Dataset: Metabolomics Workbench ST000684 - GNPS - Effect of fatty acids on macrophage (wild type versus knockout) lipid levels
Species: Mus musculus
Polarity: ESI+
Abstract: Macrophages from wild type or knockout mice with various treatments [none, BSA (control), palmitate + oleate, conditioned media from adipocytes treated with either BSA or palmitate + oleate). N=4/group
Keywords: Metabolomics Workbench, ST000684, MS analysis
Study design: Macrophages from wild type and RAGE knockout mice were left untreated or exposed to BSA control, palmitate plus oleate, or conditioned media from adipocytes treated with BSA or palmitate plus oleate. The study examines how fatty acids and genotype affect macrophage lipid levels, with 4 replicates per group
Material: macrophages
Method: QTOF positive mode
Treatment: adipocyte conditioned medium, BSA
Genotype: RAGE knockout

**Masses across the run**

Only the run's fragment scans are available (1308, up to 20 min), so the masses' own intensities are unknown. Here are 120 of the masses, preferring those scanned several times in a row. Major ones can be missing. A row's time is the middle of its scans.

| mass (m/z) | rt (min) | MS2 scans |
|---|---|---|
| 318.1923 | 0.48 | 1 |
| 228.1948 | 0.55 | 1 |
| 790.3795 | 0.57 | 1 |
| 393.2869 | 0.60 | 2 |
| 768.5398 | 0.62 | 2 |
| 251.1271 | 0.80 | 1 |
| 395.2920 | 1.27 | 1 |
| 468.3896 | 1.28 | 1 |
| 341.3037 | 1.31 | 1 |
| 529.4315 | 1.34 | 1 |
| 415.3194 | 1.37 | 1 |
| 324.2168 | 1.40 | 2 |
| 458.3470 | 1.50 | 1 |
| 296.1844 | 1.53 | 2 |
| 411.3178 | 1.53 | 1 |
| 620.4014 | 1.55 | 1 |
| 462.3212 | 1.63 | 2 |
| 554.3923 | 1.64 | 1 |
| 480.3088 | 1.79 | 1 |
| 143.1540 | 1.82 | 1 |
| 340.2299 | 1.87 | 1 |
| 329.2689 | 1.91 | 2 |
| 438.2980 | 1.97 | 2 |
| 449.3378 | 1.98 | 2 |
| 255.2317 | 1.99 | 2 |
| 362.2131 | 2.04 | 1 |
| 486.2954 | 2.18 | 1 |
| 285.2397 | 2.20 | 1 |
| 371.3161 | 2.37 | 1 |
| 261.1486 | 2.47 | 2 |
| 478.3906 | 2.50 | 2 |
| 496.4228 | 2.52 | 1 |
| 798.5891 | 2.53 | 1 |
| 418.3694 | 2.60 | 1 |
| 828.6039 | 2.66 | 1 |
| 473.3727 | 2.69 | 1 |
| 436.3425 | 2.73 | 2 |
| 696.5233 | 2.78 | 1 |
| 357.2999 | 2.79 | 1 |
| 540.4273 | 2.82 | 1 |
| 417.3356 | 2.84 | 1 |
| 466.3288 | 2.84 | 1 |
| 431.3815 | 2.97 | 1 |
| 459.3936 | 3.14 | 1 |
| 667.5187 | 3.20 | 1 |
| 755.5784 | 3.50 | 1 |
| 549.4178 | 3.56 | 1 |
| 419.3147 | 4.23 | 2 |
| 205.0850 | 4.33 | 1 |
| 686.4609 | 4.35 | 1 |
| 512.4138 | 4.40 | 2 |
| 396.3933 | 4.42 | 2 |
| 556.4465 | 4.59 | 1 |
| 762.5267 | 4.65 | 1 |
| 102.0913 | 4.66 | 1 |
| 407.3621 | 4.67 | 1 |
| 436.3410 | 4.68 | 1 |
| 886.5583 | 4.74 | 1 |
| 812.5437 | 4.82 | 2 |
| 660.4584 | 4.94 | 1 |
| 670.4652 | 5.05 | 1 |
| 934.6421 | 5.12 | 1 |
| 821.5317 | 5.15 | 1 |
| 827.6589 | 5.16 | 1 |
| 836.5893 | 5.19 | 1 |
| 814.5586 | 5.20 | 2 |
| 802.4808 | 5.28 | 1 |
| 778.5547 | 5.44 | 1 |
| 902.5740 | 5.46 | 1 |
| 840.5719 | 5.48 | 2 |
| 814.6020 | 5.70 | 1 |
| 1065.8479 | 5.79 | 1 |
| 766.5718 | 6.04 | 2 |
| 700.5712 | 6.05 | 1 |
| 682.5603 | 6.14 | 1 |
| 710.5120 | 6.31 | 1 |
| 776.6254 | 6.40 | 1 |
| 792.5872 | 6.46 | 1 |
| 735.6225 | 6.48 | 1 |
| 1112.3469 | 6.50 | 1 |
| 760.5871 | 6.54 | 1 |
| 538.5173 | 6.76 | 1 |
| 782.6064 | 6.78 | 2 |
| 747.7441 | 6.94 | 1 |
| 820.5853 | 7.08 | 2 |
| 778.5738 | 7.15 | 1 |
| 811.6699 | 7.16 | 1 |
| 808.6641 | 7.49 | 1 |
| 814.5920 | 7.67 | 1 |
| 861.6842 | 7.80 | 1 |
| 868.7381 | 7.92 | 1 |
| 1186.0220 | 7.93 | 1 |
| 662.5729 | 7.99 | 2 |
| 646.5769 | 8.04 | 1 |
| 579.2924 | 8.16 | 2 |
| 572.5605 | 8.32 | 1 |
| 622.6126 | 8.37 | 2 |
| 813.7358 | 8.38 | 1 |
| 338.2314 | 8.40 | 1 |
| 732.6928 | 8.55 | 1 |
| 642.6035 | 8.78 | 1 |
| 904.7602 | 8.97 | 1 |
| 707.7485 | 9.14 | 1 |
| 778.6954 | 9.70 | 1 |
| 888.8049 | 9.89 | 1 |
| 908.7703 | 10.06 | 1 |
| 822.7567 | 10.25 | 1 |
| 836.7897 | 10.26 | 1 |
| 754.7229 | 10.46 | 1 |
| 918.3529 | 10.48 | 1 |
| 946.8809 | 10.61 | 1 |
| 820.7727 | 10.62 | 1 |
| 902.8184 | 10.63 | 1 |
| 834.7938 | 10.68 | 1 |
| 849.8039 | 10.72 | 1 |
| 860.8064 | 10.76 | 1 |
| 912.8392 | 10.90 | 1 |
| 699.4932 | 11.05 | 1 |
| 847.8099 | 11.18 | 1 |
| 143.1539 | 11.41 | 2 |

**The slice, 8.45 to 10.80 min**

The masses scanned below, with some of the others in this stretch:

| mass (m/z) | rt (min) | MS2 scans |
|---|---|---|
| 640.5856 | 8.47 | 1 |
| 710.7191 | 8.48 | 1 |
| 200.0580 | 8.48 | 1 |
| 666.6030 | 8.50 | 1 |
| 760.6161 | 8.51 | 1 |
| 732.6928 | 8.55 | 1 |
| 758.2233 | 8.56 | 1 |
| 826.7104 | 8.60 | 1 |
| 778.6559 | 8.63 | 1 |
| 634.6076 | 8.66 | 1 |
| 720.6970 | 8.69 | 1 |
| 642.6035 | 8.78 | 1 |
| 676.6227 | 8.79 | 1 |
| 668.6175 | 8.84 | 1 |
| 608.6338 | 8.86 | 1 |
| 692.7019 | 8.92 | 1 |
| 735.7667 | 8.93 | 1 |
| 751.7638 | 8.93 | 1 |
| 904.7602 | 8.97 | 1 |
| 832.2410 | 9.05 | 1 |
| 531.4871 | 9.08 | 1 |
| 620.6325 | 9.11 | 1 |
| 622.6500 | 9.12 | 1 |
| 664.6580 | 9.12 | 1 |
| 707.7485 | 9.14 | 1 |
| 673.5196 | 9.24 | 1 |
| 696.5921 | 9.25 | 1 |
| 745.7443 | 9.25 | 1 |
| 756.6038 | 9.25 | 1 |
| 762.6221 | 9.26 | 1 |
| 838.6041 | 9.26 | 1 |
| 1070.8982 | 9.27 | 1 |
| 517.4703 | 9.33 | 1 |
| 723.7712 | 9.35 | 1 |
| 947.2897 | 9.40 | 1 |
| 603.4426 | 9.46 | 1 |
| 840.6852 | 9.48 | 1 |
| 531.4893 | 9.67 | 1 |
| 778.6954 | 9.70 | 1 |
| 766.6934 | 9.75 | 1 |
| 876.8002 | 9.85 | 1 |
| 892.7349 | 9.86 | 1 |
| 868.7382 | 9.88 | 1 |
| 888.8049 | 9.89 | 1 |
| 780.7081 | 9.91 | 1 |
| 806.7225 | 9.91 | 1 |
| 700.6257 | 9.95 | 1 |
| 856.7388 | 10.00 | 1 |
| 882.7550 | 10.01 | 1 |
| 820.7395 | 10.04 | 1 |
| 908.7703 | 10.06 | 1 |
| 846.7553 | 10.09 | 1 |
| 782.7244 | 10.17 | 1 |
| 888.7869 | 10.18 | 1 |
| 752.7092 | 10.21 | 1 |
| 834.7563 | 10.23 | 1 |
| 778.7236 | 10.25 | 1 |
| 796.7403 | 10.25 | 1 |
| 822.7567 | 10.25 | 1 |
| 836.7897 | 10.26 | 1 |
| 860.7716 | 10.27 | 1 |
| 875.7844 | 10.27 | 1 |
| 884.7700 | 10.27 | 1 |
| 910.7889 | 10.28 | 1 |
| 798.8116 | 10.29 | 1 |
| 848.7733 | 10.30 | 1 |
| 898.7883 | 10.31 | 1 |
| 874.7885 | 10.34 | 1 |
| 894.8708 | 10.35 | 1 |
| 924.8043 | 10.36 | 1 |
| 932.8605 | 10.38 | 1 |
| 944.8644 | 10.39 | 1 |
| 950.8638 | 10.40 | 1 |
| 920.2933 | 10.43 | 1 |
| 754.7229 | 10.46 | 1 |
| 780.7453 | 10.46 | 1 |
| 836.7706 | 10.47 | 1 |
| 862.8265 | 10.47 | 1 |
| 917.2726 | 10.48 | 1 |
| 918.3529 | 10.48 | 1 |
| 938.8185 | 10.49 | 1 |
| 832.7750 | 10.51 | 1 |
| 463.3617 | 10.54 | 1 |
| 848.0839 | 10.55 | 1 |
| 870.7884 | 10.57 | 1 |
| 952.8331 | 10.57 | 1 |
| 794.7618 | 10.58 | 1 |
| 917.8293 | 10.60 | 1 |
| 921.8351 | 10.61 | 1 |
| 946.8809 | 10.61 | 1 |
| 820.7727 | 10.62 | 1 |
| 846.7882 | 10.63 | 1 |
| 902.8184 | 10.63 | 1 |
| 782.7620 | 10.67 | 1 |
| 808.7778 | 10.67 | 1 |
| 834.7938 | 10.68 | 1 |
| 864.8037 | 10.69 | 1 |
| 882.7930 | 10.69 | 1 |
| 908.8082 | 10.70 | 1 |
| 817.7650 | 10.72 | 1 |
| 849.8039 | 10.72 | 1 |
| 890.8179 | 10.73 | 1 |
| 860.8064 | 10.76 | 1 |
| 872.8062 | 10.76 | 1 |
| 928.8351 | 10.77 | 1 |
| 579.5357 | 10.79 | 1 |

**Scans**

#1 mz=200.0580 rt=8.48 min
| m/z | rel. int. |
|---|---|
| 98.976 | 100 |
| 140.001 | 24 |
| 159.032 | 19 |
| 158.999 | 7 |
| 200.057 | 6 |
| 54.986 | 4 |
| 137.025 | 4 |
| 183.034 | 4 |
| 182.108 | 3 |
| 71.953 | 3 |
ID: Likely calcium adduct ion: CaC7H14NO3+.

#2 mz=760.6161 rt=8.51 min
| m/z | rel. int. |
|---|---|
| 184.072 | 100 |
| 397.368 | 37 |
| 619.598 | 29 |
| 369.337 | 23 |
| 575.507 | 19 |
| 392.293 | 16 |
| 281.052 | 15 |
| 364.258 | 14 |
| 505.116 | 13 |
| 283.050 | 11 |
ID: Ion formula C43H87NO7P+; adduct and structure open.
Annotated peaks: 184.072 C5H15NO4P+; 369.337 C23H45O3+; 397.368 C25H49O3+; 619.598 C41H79O3+

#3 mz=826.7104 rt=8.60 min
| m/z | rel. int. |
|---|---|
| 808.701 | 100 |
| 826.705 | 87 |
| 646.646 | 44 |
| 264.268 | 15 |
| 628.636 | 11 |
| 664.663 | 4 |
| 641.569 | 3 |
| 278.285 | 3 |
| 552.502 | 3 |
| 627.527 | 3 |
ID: Precursor loses H2O to 808.701, C6H12O6 to 646.646. No confident formula. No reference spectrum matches.

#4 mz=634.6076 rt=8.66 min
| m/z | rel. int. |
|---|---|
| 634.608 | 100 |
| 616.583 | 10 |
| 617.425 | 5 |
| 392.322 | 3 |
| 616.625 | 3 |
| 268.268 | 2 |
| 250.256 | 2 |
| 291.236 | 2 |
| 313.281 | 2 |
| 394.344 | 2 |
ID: No confident formula. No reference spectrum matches.

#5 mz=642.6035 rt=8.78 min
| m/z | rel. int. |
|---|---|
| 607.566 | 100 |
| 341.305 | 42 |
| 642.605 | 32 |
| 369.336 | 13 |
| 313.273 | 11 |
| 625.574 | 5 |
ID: The fragments point to diacylglycerol: DG 18:0_18:0, C39H76O5, [M+NH4]+.
Annotated peaks: 313.273 C19H37O3+; 341.305 C21H41O3+; 369.336 C23H45O3+; 607.566 C39H75O4+; 625.574 C39H77O5+; 642.605 precursor

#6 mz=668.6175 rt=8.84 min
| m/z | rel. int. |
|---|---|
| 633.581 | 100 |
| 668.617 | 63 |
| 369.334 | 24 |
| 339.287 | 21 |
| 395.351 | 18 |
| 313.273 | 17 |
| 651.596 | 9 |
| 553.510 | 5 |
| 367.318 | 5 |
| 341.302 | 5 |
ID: [M+NH4]+ of DG 38:1, C41H78O5 (rule-based lipid annotation).
Annotated peaks: 313.273 C19H37O3+; 339.287 C21H39O3+; 367.318 C23H43O3+; 369.334 C23H45O3+; 395.351 C25H47O3+; 633.581 C41H77O4+; 668.617 precursor

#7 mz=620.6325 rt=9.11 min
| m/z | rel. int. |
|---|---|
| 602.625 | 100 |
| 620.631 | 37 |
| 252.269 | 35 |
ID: Precursor ion composition C41H82NO2+; no structure assigned.
Annotated peaks: 252.269 C17H34N+; 602.625 C41H80NO+; 620.631 precursor

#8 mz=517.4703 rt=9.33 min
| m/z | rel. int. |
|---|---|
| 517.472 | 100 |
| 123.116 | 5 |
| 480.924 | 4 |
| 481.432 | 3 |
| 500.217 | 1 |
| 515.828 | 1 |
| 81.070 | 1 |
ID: Small ions: 123.116 C9H15+, 81.070 C6H9+. No confident formula. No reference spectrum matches.

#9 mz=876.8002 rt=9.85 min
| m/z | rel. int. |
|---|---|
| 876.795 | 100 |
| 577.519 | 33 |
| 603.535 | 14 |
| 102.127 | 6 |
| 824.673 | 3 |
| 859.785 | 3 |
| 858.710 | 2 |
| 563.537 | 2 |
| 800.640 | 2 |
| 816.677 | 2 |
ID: Ion formula C55H106NO6+; adduct and structure open.
Annotated peaks: 563.537 C37H71O3+; 577.519 C37H69O4+; 603.535 C39H71O4+; 876.795 precursor

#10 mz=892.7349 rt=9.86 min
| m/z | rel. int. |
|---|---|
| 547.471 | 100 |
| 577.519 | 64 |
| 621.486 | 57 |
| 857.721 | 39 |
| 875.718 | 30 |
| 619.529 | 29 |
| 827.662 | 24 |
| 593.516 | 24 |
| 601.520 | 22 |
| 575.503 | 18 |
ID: Ion formula C57H98NO6+; adduct and structure open.
Annotated peaks: 547.471 C35H63O4+; 575.503 C37H67O4+; 577.519 C37H69O4+; 601.520 C39H69O4+; 619.529 C39H71O5+; 621.486 C41H65O4+; 857.721 C57H95NO4+•

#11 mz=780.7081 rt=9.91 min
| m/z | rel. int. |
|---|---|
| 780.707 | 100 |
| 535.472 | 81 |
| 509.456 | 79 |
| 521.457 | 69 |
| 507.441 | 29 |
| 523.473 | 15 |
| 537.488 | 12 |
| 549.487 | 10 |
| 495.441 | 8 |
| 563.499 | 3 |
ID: triacylglycerol; TG 45:1; C48H90O6; [M+NH4]+.
Annotated peaks: 495.441 C31H59O4+; 507.441 C32H59O4+; 509.456 C32H61O4+; 521.457 C33H61O4+; 523.473 C33H63O4+; 535.472 C34H63O4+; 537.488 C34H65O4+; 549.487 C35H65O4+; 780.707 precursor

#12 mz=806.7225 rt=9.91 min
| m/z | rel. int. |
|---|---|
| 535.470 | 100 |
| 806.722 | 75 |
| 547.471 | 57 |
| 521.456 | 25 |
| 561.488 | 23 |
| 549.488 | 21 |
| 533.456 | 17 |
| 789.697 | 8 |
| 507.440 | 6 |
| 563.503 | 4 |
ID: triacylglycerol; TG 47:2; C50H92O6; [M+NH4]+.
Annotated peaks: 507.440 C32H59O4+; 521.456 C33H61O4+; 533.456 C34H61O4+; 535.470 C34H63O4+; 547.471 C35H63O4+; 549.488 C35H65O4+; 561.488 C36H65O4+; 789.697 C50H93O6+; 806.722 precursor

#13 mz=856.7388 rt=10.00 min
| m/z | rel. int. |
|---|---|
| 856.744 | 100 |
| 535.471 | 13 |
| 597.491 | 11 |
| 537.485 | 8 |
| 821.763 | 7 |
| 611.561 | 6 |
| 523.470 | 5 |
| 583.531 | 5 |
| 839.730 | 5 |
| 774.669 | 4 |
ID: Ion formula C54H98NO6+; adduct and structure open.
Annotated peaks: 523.470 C33H63O4+; 535.471 C34H63O4+; 537.485 C34H65O4+; 583.531 C36H71O5+; 597.491 C39H65O4+; 611.561 C38H75O5+; 774.669 C49H90O6+•; 839.730 C54H97NO5+•; 856.744 precursor

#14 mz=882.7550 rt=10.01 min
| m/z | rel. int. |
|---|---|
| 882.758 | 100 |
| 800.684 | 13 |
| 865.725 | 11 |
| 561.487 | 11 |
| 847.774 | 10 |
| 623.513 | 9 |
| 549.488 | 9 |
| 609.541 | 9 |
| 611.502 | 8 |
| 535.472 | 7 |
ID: Ion formula C56H100NO6+; adduct and structure open.
Annotated peaks: 535.472 C34H63O4+; 549.488 C35H65O4+; 561.487 C36H65O4+; 609.541 C38H73O5+; 611.502 C40H67O4+; 623.513 C37H69NO6+•; 800.684 C51H92O6+•; 865.725 C56H97O6+; 882.758 precursor

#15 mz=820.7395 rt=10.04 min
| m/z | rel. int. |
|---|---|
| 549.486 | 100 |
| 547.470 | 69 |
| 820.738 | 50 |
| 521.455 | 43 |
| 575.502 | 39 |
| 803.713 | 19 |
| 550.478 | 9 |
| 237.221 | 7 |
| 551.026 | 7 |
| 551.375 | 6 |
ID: [M+NH4]+ of TG 48:2, C51H94O6 (rule-based lipid annotation).
Annotated peaks: 237.221 C16H29O+; 521.455 C33H61O4+; 547.470 C35H63O4+; 549.486 C35H65O4+; 575.502 C37H67O4+; 803.713 C51H95O6+; 820.738 precursor

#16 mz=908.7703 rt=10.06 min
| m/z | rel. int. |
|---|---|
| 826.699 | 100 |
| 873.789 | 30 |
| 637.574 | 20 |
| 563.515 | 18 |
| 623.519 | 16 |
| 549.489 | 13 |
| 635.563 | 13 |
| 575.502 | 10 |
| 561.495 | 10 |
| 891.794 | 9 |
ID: C58H102NO6+; most likely C58H98O6 as [M+NH4]+. No structure assigned.
Annotated peaks: 549.489 C35H65O4+; 563.515 C40H67O+; 575.502 C37H67O4+; 637.574 C40H77O5+; 826.699 C53H94O6+•

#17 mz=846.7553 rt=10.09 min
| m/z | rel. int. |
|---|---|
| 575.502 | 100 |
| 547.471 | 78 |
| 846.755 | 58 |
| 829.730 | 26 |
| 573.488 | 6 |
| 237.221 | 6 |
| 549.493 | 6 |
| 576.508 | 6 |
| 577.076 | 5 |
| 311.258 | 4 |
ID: [M+NH4]+ of TG 50:3, C53H96O6 (rule-based lipid annotation).
Annotated peaks: 237.221 C16H29O+; 311.258 C19H35O3+; 547.471 C35H63O4+; 573.488 C37H65O4+; 575.502 C37H67O4+; 829.730 C53H97O6+; 846.755 precursor

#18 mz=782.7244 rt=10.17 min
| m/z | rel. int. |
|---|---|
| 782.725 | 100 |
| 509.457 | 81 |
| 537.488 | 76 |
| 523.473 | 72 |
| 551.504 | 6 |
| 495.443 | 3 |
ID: Level 3: TG 45:0 | C48H92O6 | [M+NH4]+.
Annotated peaks: 509.457 C32H61O4+; 523.473 C33H63O4+; 537.488 C34H65O4+; 551.504 C35H67O4+; 782.725 precursor

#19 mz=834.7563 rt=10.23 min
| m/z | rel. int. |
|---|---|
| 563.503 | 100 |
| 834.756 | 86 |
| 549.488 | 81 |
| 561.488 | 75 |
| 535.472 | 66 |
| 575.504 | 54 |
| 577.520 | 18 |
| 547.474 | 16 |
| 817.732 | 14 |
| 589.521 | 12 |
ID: [M+NH4]+ of TG 49:2, C52H96O6 (rule-based lipid annotation). Only the total of carbons and double bonds is known.
Annotated peaks: 535.472 C34H63O4+; 547.474 C35H63O4+; 549.488 C35H65O4+; 561.488 C36H65O4+; 563.503 C36H67O4+; 575.504 C37H67O4+; 577.520 C37H69O4+; 589.521 C38H69O4+; 834.756 precursor

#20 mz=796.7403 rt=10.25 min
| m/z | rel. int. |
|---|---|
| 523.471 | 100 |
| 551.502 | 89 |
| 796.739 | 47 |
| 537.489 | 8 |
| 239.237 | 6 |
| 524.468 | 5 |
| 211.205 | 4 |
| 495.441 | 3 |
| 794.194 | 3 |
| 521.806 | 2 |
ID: Level 3: TG 46:0 | C49H94O6 | [M+NH4]+.
Annotated peaks: 239.237 C16H31O+; 523.471 C33H63O4+; 524.468 C32H62NO4+; 537.489 C34H65O4+; 551.502 C35H67O4+; 796.739 precursor

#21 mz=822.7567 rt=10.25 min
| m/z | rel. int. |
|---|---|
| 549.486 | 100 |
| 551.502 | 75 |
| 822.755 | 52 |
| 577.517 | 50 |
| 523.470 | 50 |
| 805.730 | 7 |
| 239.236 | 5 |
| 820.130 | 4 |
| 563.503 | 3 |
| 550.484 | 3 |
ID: Level 3: TG 48:1 | C51H96O6 | [M+NH4]+.
Annotated peaks: 239.236 C16H31O+; 523.470 C33H63O4+; 549.486 C35H65O4+; 551.502 C35H67O4+; 577.517 C37H69O4+; 805.730 C51H97O6+; 822.755 precursor

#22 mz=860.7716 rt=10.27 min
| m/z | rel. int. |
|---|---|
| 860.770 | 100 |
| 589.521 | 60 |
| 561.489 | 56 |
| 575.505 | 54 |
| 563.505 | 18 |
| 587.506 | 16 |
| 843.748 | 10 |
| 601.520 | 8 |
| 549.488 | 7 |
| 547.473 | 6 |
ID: Level 3: TG 51:3 | C54H98O6 | [M+NH4]+.
Annotated peaks: 547.473 C35H63O4+; 549.488 C35H65O4+; 561.489 C36H65O4+; 563.505 C36H67O4+; 575.505 C37H67O4+; 587.506 C38H67O4+; 589.521 C38H69O4+; 601.520 C39H69O4+; 860.770 precursor

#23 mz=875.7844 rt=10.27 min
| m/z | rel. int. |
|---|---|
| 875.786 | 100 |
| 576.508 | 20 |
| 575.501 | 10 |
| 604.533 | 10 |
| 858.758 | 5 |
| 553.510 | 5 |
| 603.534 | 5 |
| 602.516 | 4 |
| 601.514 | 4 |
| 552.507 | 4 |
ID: Tentative composition C55H104NO6+. The selected precursor is its M+1 isotope peak.

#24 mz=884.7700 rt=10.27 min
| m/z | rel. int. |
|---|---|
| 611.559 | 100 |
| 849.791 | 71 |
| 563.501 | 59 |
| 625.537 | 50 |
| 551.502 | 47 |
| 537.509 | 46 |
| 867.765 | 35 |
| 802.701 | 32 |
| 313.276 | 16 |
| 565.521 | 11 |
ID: Ion formula C56H102NO6+; adduct and structure open.
Annotated peaks: 313.276 C22H35N+•; 551.502 C35H67O4+; 563.501 C36H67O4+; 611.559 C38H75O5+; 625.537 C38H73O6+; 867.765 C56H101NO5+•

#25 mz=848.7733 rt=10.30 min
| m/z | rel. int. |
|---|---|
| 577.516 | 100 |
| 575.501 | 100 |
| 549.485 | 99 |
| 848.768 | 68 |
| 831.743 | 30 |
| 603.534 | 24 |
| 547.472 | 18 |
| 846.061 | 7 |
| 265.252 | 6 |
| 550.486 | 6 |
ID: Lipid: TG 50:2 (C53H98O6, [M+NH4]+). Sum composition; the individual chains are not resolved.
Annotated peaks: 265.252 C18H33O+; 547.472 C35H63O4+; 549.485 C35H65O4+; 575.501 C37H67O4+; 577.516 C37H69O4+; 603.534 C39H71O4+; 831.743 C53H99O6+; 848.768 precursor

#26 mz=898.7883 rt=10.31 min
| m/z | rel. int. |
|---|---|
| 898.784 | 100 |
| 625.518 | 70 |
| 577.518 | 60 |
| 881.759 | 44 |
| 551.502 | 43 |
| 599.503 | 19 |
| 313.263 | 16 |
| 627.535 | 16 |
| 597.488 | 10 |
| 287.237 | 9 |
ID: [M+NH4]+ of TG 54:5, C57H100O6 (rule-based lipid annotation).
Annotated peaks: 287.237 C20H31O+; 551.502 C35H67O4+; 577.518 C37H69O4+; 597.488 C39H65O4+; 599.503 C39H67O4+; 625.518 C41H69O4+; 627.535 C41H71O4+; 881.759 C57H101O6+; 898.784 precursor

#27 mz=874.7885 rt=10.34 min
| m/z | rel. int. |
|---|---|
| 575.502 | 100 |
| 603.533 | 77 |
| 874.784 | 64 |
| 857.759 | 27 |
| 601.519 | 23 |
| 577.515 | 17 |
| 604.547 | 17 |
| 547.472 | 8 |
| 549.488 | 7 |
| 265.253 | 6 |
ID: [M+NH4]+ of TG 52:3, C55H100O6 (rule-based lipid annotation).
Annotated peaks: 265.253 C18H33O+; 547.472 C35H63O4+; 549.488 C35H65O4+; 575.502 C37H67O4+; 577.515 C37H69O4+; 601.519 C39H69O4+; 603.533 C39H71O4+; 604.547 C35H74NO6+; 857.759 C55H101O6+; 874.784 precursor

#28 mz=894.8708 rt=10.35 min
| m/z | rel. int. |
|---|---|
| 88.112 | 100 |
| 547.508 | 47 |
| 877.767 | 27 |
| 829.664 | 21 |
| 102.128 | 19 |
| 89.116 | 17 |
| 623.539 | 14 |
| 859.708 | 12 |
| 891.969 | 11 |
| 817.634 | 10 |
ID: Small ions: 102.128 C6H16N+, 88.112 C5H14N+. No confident formula. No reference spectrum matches.

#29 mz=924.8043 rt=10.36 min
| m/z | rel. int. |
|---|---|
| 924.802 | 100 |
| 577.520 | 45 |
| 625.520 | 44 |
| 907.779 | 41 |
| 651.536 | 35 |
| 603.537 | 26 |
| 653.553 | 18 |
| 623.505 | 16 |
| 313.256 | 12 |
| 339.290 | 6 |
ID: Ion formula C59H106NO6+; adduct and structure open.
Annotated peaks: 339.290 C21H39O3+; 577.520 C37H69O4+; 623.505 C41H67O4+; 625.520 C41H69O4+; 651.536 C43H71O4+; 653.553 C43H73O4+; 907.779 C59H103O6+; 924.802 precursor

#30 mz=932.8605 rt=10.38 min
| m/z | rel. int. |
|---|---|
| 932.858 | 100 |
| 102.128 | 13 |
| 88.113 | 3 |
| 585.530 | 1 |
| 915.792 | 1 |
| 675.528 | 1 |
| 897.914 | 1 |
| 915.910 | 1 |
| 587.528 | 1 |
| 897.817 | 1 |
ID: Small ions: 102.128 C6H16N+, 88.113 C5H14N+. No confident formula. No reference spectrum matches.

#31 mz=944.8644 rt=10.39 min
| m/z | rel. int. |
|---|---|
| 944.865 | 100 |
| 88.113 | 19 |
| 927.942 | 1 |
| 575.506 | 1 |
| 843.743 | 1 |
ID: Tentative composition C60H114NO6+. Class: Glycerolipids.

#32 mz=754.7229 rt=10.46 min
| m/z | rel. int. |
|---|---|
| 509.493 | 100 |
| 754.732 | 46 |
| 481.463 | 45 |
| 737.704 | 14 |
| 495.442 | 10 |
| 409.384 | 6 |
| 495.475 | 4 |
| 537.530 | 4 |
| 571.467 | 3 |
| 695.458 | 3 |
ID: Tentative composition C47H96NO5+.
Annotated peaks: 409.384 C30H49+; 481.463 C31H61O3+; 495.475 C32H63O3+; 509.493 C33H65O3+; 737.704 C47H93O5+; 754.732 precursor

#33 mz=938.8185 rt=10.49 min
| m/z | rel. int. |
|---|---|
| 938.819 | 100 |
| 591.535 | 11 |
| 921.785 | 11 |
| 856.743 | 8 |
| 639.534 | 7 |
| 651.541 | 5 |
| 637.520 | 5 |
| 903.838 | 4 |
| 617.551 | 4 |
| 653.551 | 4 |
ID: Ion formula C60H108NO6+; adduct and structure open.
Annotated peaks: 591.535 C38H71O4+; 617.551 C40H73O4+; 637.520 C42H69O4+; 639.534 C42H71O4+; 651.541 C39H73NO6+•; 653.551 C43H73O4+; 921.785 C60H105O6+; 938.819 precursor

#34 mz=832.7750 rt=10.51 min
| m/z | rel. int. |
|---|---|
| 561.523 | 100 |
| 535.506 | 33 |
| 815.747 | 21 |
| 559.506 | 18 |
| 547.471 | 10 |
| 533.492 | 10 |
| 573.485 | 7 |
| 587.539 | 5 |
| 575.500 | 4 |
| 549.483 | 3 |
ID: Tentative composition C53H102NO5+.
Annotated peaks: 533.492 C35H65O3+; 535.506 C35H67O3+; 547.471 C35H63O4+; 559.506 C37H67O3+; 561.523 C37H69O3+; 575.500 C37H67O4+; 587.539 C39H71O3+; 815.747 C53H99O5+

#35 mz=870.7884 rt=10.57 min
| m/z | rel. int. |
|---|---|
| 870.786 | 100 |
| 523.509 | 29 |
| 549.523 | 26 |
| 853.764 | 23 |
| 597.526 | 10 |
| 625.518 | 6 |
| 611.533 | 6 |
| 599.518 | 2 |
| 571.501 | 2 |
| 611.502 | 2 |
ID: C56H104NO5+; most likely C56H100O5 as [M+NH4]+. No structure assigned.
Annotated peaks: 523.509 C34H67O3+; 549.523 C36H69O3+; 597.526 C40H69O3+; 853.764 C56H101O5+; 870.786 precursor

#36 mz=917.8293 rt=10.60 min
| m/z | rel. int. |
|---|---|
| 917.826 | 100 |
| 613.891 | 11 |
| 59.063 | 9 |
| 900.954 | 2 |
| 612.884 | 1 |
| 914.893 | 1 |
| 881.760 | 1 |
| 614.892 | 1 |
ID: Ion formula C57H109N2O6+; adduct and structure open. Another ion of the same compound would help confirm this.

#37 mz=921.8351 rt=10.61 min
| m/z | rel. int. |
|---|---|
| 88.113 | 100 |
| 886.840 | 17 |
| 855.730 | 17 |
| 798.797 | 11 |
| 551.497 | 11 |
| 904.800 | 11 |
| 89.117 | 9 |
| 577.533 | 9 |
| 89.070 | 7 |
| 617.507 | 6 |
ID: Small ions: 89.070 C3H9N2O+, 88.113 C5H14N+. No confident formula. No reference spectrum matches.

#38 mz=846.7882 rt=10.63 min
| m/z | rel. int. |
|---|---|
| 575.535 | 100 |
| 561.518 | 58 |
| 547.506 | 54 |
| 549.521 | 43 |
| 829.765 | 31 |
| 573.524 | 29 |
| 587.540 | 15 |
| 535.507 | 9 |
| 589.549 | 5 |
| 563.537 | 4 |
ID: Tentative composition C54H104NO5+. Another ion of the same compound would help confirm this.
Annotated peaks: 535.507 C35H67O3+; 547.506 C36H67O3+; 549.521 C36H69O3+; 573.524 C38H69O3+; 587.540 C39H71O3+; 829.765 C54H101O5+

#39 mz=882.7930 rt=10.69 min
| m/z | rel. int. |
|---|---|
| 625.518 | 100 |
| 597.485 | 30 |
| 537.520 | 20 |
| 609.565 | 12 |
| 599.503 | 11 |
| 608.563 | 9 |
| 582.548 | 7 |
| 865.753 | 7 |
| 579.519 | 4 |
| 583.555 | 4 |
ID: C57H104NO5+; most likely C57H100O5 as [M+NH4]+. No structure assigned. This scan alone may not settle the call.
Annotated peaks: 582.548 C36H72NO4+; 597.485 C39H65O4+; 599.503 C39H67O4+; 608.563 C38H74NO4+; 625.518 C41H69O4+

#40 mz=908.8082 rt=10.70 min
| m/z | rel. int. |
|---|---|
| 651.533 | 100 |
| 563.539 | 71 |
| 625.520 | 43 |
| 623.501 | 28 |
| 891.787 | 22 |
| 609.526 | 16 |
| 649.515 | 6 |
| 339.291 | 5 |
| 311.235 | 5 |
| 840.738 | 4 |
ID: No confident formula. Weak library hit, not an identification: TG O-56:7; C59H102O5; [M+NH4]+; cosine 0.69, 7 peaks. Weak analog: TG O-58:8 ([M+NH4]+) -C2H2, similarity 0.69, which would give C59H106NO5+.

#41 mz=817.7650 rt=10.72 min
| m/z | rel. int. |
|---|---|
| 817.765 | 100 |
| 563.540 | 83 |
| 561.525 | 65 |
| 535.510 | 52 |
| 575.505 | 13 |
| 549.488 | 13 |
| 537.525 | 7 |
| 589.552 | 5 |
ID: Tentative composition C53H101O5+.
Annotated peaks: 535.510 C35H67O3+; 537.525 C35H69O3+; 549.488 C35H65O4+; 561.525 C37H69O3+; 563.540 C37H71O3+; 575.505 C37H67O4+; 589.552 C39H73O3+; 817.765 precursor

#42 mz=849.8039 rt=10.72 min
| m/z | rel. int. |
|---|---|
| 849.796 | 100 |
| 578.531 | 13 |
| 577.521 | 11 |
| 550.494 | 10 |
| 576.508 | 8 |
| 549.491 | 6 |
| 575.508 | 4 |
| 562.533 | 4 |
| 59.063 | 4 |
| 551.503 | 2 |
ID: Ion formula C53H105N2O5+; adduct and structure open. Another ion of the same compound would help confirm this.
Annotated peaks: 551.503 C35H67O4+; 576.508 C37H68O4+•; 577.521 C37H69O4+; 849.796 precursor

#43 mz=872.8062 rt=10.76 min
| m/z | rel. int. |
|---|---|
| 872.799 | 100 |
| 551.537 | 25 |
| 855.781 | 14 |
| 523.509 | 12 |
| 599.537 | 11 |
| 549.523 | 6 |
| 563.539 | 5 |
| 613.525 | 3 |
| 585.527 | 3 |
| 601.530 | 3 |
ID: Tentative composition C56H106NO5+.
Annotated peaks: 523.509 C34H67O3+; 549.523 C36H69O3+; 551.537 C36H71O3+; 563.539 C37H71O3+; 585.527 C39H69O3+; 599.537 C40H71O3+; 855.781 C56H103O5+; 872.799 precursor

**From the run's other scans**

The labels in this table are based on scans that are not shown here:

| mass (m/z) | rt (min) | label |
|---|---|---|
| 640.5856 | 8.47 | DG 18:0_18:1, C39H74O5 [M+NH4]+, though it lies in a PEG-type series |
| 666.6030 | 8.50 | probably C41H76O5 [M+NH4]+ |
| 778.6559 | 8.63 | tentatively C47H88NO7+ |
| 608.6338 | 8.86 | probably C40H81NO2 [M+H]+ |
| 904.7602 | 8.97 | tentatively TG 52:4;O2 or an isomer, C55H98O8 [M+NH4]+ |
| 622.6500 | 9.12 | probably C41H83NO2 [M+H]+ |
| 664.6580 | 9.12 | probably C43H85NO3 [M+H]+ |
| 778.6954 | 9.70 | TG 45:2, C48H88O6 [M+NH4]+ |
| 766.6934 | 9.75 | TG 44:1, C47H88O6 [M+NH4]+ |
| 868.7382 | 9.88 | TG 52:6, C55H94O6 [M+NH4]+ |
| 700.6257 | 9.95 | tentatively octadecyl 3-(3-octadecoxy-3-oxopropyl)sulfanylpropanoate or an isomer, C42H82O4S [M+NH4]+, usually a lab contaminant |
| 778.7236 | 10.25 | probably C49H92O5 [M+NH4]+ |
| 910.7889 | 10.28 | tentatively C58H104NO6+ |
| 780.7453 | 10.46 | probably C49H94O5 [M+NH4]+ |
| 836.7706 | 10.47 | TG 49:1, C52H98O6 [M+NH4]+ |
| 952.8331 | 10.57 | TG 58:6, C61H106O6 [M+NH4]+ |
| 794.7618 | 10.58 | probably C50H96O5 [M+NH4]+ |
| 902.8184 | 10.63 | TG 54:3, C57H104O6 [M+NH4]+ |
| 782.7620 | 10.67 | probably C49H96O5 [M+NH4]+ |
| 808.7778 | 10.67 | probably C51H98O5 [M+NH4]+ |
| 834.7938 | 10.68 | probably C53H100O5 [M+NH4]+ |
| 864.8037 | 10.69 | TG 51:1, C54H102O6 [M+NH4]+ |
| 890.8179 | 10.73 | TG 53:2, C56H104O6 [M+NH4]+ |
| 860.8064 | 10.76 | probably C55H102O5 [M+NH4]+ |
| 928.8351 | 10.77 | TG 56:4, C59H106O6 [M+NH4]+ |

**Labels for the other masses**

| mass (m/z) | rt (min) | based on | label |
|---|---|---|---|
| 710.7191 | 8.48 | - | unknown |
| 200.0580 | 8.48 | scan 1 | probably a calcium adduct ion |
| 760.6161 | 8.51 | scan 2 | C43H87NO7P+ |
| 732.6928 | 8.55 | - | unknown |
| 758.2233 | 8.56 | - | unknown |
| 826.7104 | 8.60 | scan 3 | unknown |
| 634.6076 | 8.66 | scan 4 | unknown |
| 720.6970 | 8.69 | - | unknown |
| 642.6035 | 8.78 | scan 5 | DG 18:0_18:0, C39H76O5 [M+NH4]+ |
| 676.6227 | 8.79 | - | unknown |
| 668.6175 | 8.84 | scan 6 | DG 38:1, C41H78O5 [M+NH4]+ |
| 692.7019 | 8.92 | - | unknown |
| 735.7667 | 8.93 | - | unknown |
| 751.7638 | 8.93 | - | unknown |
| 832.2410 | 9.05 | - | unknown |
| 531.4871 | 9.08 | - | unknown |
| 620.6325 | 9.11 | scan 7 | C41H82NO2+ |
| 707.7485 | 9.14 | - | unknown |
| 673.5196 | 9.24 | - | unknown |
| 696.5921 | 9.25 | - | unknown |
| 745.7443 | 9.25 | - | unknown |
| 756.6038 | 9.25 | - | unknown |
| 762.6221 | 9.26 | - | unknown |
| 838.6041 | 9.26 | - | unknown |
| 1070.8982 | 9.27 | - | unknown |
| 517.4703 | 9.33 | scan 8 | unknown |
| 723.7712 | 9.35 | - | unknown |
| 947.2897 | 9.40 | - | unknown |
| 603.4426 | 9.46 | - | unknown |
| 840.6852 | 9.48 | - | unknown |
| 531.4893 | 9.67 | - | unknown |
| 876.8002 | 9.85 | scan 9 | C55H106NO6+ |
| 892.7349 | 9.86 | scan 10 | C57H98NO6+ |
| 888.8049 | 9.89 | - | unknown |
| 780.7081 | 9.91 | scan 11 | TG 45:1, C48H90O6 [M+NH4]+ |
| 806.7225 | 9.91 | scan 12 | TG 47:2, C50H92O6 [M+NH4]+ |
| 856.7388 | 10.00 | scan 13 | C54H98NO6+ |
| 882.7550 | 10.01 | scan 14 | C56H100NO6+ |
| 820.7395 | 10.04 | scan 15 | TG 48:2, C51H94O6 [M+NH4]+ |
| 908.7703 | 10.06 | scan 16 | probably C58H98O6 [M+NH4]+ |
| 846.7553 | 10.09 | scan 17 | TG 50:3, C53H96O6 [M+NH4]+ |
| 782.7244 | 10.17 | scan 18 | TG 45:0, C48H92O6 [M+NH4]+ |
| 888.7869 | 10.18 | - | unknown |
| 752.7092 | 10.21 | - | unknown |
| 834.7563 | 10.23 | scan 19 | TG 49:2, C52H96O6 [M+NH4]+ |
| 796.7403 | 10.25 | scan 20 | TG 46:0, C49H94O6 [M+NH4]+ |
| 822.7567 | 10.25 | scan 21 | TG 48:1, C51H96O6 [M+NH4]+ |
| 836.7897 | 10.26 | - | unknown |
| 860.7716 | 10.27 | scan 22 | TG 51:3, C54H98O6 [M+NH4]+ |
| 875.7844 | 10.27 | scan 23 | perhaps an isotope peak of C55H104NO6+ |
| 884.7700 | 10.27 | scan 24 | C56H102NO6+ |
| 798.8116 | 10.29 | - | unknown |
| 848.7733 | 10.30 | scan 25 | TG 50:2, C53H98O6 [M+NH4]+ |
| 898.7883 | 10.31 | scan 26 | TG 54:5, C57H100O6 [M+NH4]+ |
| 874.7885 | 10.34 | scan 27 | TG 52:3, C55H100O6 [M+NH4]+ |
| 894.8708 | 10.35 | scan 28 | unknown |
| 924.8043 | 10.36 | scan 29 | C59H106NO6+ |
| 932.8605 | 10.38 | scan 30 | unknown |
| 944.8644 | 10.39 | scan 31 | tentatively C60H114NO6+ |
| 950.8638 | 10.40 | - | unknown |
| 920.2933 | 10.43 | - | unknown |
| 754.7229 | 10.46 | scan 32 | tentatively C47H96NO5+ |
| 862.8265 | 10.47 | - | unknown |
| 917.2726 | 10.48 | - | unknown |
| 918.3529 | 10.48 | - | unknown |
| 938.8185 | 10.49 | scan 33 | C60H108NO6+ |
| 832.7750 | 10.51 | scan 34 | tentatively C53H102NO5+ |
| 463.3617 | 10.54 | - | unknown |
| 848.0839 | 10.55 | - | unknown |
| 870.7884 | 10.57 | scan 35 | probably C56H100O5 [M+NH4]+ |
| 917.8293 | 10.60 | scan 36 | probably C57H109N2O6+ |
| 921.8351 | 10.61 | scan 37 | unknown |
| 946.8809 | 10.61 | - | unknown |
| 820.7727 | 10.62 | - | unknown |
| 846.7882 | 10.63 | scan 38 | tentatively C54H104NO5+ |
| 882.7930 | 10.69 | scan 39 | probably C57H100O5 [M+NH4]+ |
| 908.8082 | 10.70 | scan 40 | unknown |
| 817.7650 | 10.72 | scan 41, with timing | probably [M+H]+ of the molecule that gives 834.7938 (C53H100O5) |
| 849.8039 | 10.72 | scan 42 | probably C53H105N2O5+ |
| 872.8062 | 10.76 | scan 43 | tentatively C56H106NO5+ |
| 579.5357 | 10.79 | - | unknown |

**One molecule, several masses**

- At 10.68 min, 2 masses probably come from one molecule, C53H100O5: 834.7938 [M+NH4]+ and 817.7650 [M+H]+.